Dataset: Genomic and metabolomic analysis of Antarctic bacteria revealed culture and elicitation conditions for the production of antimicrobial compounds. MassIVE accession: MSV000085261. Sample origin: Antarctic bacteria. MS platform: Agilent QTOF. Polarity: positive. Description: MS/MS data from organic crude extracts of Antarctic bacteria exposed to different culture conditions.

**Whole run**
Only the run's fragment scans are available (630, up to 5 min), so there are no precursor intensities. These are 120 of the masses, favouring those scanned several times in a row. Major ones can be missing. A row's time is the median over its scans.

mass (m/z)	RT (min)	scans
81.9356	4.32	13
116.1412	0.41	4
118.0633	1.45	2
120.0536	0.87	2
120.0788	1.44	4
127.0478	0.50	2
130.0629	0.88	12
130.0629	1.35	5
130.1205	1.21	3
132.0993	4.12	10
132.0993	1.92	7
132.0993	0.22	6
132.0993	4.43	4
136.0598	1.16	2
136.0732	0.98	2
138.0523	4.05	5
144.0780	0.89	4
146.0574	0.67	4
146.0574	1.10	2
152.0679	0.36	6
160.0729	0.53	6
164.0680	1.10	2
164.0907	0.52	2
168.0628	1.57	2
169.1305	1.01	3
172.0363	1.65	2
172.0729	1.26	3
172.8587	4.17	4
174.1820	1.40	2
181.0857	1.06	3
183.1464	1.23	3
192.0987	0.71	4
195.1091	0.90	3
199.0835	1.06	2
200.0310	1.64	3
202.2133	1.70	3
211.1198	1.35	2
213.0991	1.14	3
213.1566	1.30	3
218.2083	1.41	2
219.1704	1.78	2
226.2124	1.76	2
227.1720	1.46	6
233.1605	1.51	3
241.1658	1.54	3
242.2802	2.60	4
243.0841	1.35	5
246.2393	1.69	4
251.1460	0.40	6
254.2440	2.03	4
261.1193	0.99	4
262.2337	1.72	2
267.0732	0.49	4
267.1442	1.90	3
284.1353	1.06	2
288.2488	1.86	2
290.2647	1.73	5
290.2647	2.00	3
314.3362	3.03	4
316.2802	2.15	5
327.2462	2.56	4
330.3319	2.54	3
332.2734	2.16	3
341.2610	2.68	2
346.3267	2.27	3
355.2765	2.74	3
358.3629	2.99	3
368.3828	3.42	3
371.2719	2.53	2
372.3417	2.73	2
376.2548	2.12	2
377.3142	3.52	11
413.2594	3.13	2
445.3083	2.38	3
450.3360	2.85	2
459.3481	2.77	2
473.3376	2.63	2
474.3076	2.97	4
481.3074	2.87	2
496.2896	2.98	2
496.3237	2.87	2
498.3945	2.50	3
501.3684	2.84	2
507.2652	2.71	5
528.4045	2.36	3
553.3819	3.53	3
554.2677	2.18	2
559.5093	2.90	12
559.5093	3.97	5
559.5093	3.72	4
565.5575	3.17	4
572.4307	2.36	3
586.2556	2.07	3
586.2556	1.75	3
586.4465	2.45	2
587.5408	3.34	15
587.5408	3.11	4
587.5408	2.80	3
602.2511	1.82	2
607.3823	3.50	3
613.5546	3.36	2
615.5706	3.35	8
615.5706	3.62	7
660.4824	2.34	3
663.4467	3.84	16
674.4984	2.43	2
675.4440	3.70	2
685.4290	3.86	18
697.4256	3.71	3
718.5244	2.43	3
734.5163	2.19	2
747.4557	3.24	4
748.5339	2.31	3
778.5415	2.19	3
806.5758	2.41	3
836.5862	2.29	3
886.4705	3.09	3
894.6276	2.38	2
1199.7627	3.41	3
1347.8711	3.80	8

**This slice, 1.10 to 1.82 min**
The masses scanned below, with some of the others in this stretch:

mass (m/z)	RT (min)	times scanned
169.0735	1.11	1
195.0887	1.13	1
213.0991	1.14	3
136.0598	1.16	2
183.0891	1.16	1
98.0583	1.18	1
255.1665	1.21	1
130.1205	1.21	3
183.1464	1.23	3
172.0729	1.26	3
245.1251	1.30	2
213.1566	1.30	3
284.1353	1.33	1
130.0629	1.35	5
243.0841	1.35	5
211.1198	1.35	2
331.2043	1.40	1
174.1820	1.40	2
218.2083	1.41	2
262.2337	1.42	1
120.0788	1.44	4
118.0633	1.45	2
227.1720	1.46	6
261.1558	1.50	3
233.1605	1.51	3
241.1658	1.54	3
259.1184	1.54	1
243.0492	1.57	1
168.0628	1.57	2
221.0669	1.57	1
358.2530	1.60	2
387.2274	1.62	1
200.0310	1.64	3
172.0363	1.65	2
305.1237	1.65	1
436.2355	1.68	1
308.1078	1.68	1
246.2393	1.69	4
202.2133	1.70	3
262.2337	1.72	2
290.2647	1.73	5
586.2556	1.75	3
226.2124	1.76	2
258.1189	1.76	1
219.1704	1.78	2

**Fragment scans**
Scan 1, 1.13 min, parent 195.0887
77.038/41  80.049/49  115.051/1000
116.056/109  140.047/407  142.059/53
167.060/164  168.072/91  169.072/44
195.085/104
Ion formula probably C13H11N2+. A better scan would help confirm this. Much of the strong signal is not assigned to this ion.

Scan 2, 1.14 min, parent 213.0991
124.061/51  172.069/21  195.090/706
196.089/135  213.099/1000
C13H13N2O+; most likely C13H12N2O as [M+H]+. No structure assigned. A better scan would help confirm this.
Fragment ions:
- m/z 213.099 C13H13N2O+ precursor
- m/z 195.090 C13H11N2+ (loss of H2O)
Candidates for C13H12N2O [M+H]+, with the chance of each:
- Cordysinin C, CC(O)c1nccc2c1[nH]c1ccccc12 (0.11)
- 2-(1H-perimidin-2-yl)ethanol, OCCC1=Nc2cccc3cccc(c23)N1 (0.03)
- 2-(9H-beta-Carbolin-1-yl)ethanol, OCCc1nccc2c1[nH]c1ccccc12 (0.03)
- something else (0.83)

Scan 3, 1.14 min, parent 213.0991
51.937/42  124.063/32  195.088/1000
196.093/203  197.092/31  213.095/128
The ion is C13H13N2O+. A better scan would help confirm this.

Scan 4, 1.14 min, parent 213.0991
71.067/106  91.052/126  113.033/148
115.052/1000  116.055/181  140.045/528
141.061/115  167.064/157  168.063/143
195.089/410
The ion is C13H13N2O+. A better scan would help confirm this. Much of the strong signal is not assigned to this ion.

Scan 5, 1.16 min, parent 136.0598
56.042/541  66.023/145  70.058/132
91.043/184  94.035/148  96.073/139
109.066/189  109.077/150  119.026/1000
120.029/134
No annotation.

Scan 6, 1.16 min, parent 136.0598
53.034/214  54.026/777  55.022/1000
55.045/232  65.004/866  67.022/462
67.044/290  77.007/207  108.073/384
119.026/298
Ion formula probably C5H6N5+. A better scan would help confirm this. Much of the strong signal is not assigned to this ion.

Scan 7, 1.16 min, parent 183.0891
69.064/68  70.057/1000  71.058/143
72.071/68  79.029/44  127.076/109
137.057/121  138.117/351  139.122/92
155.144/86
Ion formula probably C12H11N2+. A better scan would help confirm this. Much of the strong signal is not assigned to this ion.

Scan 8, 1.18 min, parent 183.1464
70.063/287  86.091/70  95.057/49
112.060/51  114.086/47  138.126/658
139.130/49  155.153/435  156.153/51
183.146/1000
Precursor loses CH3NO to 138.126. Fragments with one fitting formula: 155.153 C9H19N2+, 70.063 C4H8N+. Possible markers: 70.063 (proline immonium).

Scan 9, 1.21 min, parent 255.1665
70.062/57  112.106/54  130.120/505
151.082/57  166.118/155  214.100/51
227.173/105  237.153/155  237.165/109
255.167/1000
Ion formula probably C13H23N2O3+. A better scan would help confirm this.

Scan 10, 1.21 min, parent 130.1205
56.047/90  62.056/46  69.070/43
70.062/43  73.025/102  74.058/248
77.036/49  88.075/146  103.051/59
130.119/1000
Precursor loses C3H6 to 88.075, C4H8 to 74.058. Fragments with one fitting formula: 88.075 C4H10NO+, 69.070 C5H9+.

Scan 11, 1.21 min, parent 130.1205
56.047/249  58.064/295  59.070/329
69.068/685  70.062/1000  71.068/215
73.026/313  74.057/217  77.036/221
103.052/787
Precursor loses C4H8 to 74.057. Fragments with one fitting formula: 58.064 C3H8N+.

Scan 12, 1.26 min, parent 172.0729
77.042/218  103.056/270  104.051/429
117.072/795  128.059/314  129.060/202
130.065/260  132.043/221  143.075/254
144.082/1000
Fragments with one fitting formula: 130.065 C9H8N+. Possible markers: 130.065 (indole methylene).

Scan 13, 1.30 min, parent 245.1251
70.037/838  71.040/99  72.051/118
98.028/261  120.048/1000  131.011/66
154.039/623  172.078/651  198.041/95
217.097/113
Ion formula probably C14H17N2O2+. A better scan would help confirm this. Much of the strong signal is not assigned to this ion.

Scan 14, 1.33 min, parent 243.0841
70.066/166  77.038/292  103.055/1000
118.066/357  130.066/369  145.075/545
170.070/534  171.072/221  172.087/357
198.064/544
Likely lumichrome, Cc1cc2nc3[nH]c(=O)[nH]c(=O)c3nc2cc1C (C12H10N4O2, [M+H]+). Class: Pteridines and derivatives.
Fragment ions:
- m/z 198.064 C11H8N3O+ (loss of CH3NO)
- m/z 172.087 C10H10N3+ (loss of C2HNO2)
- m/z 170.070 C10H8N3+ (loss of C2H3NO2)
- m/z 145.075 C9H9N2+ (loss of C3H2N2O2)
- m/z 130.066 C9H8N+
- m/z 118.066 C8H8N+
- m/z 103.055 C8H7+
- m/z 77.038 C6H5+ phenyl
Candidates for C12H10N4O2 [M+H]+, with the chance of each:
- lumichrome, Cc1cc2nc3[nH]c(=O)[nH]c(=O)c3nc2cc1C (0.76)
- 6,9-dimethyl-1H-benzo[g]pteridine-2,4-dione, Cc1ccc(C)c2nc3c(=O)[nH]c(=O)[nH]c3nc12 (0.05)
- something else (0.19)

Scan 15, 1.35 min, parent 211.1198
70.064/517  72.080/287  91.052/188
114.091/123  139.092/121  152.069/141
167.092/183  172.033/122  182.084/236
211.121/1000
Ion formula probably C14H15N2+. A better scan would help confirm this.

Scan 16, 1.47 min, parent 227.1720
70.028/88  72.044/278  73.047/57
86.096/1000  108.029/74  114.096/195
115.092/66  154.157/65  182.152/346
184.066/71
C12H23N2O2+; most likely C12H22N2O2 as [M+H]+. No structure assigned. Class: Carboxylic acids and derivatives. A better scan would help confirm this.
Fragment ions:
- m/z 182.152 C11H20NO+ (loss of CH3NO)
- m/z 86.096 C5H12N+
- m/z 72.044 C3H6NO+
- m/z 70.028 C3H4NO+
Candidates for C12H22N2O2 [M+H]+, with the chance of each:
- Cyclo(L-leucyl-leucyl), CC(C)CC1NC(=O)C(CC(C)C)NC1=O (0.46)
- Cyclo-(Leu-Ile), CCC(C)C1N=C(O)C(CC(C)C)N=C1O (0.04)
- something else (0.50)

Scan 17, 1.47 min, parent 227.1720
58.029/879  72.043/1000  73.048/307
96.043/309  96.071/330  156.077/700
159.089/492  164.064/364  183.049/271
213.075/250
Ion formula probably C12H23N2O2+. A better scan would help confirm this. Much of the strong signal is not assigned to this ion.

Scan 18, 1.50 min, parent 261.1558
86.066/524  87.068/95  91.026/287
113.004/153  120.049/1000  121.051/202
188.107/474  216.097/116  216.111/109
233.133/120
Precursor loses C2H7N to 216.097.

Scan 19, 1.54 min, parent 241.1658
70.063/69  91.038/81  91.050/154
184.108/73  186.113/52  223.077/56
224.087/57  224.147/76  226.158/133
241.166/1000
No confident match or formula.

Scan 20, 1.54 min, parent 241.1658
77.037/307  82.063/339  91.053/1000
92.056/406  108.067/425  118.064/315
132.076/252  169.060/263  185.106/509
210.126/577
Not annotated.

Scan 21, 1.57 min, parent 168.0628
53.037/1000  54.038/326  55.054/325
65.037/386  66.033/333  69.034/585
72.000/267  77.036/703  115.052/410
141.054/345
C6H11NNaO3+; most likely C6H11NO3 as [M+Na]+. No structure assigned. A better scan would help confirm this.
Fragment ions:
- m/z 69.034 C4H5O+ (loss of C2H6NNaO2)
- m/z 66.033 C4H4N+
- m/z 55.054 C4H7+

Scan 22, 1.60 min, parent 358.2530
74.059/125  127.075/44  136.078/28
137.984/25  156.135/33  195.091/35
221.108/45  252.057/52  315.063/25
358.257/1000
Fragments with one fitting formula: 74.059 C3H8NO+.

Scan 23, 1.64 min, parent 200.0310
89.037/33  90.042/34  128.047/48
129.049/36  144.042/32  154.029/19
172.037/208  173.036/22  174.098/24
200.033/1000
Ion formula probably C9H7NNaO3+.
Fragment ions:
- m/z 200.033 C9H7NNaO3+ precursor
- m/z 172.037 C8H7NNaO2+ (loss of CO)
- m/z 144.042 C7H7NNaO+ (loss of C2O2)
- m/z 128.047 C7H7NNa+ (loss of C2O3)

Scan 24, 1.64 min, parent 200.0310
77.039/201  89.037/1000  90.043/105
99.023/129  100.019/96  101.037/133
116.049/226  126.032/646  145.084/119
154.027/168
C11H6NO3+; most likely C11H5NO3 as [M+H]+. No structure assigned.

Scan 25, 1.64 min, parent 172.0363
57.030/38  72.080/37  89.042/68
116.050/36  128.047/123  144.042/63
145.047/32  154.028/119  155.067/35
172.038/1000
Precursor loses CO to 144.042, CO2 to 128.047. Fragments with one fitting formula: 116.050 C8H6N+.

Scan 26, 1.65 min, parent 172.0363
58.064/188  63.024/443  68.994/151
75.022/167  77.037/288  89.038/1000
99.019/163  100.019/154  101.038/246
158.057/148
Ion formula probably C8H7NNaO2+.
Fragment ions:
- m/z 101.038 C8H5+ (loss of H2NNaO2)
- m/z 89.038 C7H5+ (loss of CH2NNaO2)
- m/z 68.994 CH2NaO2+
- m/z 63.024 C5H3+

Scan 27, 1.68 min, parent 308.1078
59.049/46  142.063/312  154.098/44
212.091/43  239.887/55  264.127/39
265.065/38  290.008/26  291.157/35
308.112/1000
Fragments with one fitting formula: 59.049 C3H7O+. Candidate ion formulas, none certain: C12H23NO4PS+ 0.14.

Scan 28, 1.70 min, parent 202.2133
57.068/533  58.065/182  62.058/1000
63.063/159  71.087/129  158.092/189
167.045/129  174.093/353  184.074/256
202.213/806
Fragments with one fitting formula: 62.058 C2H8NO+, 57.068 C4H9+.

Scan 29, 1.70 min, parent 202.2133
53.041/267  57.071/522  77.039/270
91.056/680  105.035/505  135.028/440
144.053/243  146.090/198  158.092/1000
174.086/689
Unknown.

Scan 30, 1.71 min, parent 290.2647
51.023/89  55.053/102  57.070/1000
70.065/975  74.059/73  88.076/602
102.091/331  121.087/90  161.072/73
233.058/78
Ion formula probably C16H36NO3+. A better scan would help confirm this.
Fragment ions:
- m/z 121.087 C5H13O3+
- m/z 102.091 C5H12NO+
- m/z 88.076 C4H10NO+
- m/z 74.059 C3H8NO+
- m/z 70.065 C4H8N+
- m/z 57.070 C4H9+
- m/z 55.053 C4H7+
- m/z 51.023 C4H3+
Candidates for C16H32O3 [M+NH4]+, with the chance of each:
- 16-hydroxypalmitic acid, O=C(O)CCCCCCCCCCCCCCCO (0.15)
- something else (0.85)

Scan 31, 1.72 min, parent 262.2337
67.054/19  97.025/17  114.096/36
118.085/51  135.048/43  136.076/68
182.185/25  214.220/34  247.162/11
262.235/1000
Ion formula probably C14H32NO3+. A better scan would help confirm this.

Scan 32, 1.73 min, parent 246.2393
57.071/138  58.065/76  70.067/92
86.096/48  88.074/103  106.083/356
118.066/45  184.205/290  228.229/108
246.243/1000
The ion is C14H32NO2+. A better scan would help confirm this.
Fragment ions:
- m/z 246.243 C14H32NO2+ precursor
- m/z 228.229 C14H30NO+ (loss of H2O)
- m/z 184.205 C12H26N+ (loss of C2H6O2)
- m/z 88.074 C4H10NO+
- m/z 86.096 C5H12N+
- m/z 58.065 C3H8N+
- m/z 57.071 C4H9+

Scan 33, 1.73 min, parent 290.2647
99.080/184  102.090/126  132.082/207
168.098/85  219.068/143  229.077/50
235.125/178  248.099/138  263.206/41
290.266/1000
The ion is C16H36NO3+. A better scan would help confirm this.

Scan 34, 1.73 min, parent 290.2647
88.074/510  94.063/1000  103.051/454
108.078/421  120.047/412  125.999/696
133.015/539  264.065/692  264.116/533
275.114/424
The ion is C16H36NO3+. A better scan would help confirm this. Much of the strong signal is not assigned to this ion.

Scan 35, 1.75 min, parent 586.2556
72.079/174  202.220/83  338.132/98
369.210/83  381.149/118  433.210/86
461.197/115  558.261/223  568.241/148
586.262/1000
Precursor loses CO to 558.261.

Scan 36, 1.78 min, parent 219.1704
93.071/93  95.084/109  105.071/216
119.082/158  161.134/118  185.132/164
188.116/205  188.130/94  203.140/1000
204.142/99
Not annotated.

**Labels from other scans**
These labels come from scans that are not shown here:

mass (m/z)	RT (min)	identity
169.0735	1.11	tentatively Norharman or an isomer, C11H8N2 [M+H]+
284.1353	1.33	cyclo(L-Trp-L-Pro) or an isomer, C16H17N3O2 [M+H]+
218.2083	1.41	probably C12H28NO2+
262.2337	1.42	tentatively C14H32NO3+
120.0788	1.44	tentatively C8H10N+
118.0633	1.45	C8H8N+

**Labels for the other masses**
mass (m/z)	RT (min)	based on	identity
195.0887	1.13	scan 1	tentatively C13H11N2+ (the spectrum may be mixed)
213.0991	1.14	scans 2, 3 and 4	probably C13H12N2O [M+H]+
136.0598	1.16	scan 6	tentatively C5H6N5+ (the spectrum may be mixed)
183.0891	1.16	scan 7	tentatively C12H11N2+ (the spectrum may be mixed)
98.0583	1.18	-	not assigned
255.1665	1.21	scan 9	tentatively C13H23N2O3+
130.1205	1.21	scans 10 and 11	not assigned
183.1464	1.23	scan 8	not assigned
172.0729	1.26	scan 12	not assigned
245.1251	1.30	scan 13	tentatively C14H17N2O2+ (the spectrum may be mixed)
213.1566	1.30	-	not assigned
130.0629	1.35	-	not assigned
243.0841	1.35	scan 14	likely lumichrome, C12H10N4O2 [M+H]+
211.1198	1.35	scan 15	tentatively C14H15N2+
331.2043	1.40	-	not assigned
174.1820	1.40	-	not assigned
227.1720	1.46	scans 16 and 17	probably C12H22N2O2 [M+H]+
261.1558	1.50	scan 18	not assigned
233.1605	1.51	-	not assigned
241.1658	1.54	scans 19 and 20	not assigned
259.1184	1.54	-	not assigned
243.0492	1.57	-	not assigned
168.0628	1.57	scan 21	probably C6H11NO3 [M+Na]+
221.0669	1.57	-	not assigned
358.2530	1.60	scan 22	not assigned
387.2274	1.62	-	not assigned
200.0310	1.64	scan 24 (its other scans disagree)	probably C11H5NO3 [M+H]+
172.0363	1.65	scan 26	tentatively C8H7NNaO2+
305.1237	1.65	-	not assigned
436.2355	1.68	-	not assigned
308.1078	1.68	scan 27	not assigned
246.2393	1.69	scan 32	probably C14H32NO2+
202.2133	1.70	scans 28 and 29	not assigned
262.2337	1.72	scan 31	tentatively C14H32NO3+
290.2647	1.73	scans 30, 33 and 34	tentatively C16H36NO3+
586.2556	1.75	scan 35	not assigned
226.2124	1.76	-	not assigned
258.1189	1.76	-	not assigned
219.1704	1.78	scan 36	not assigned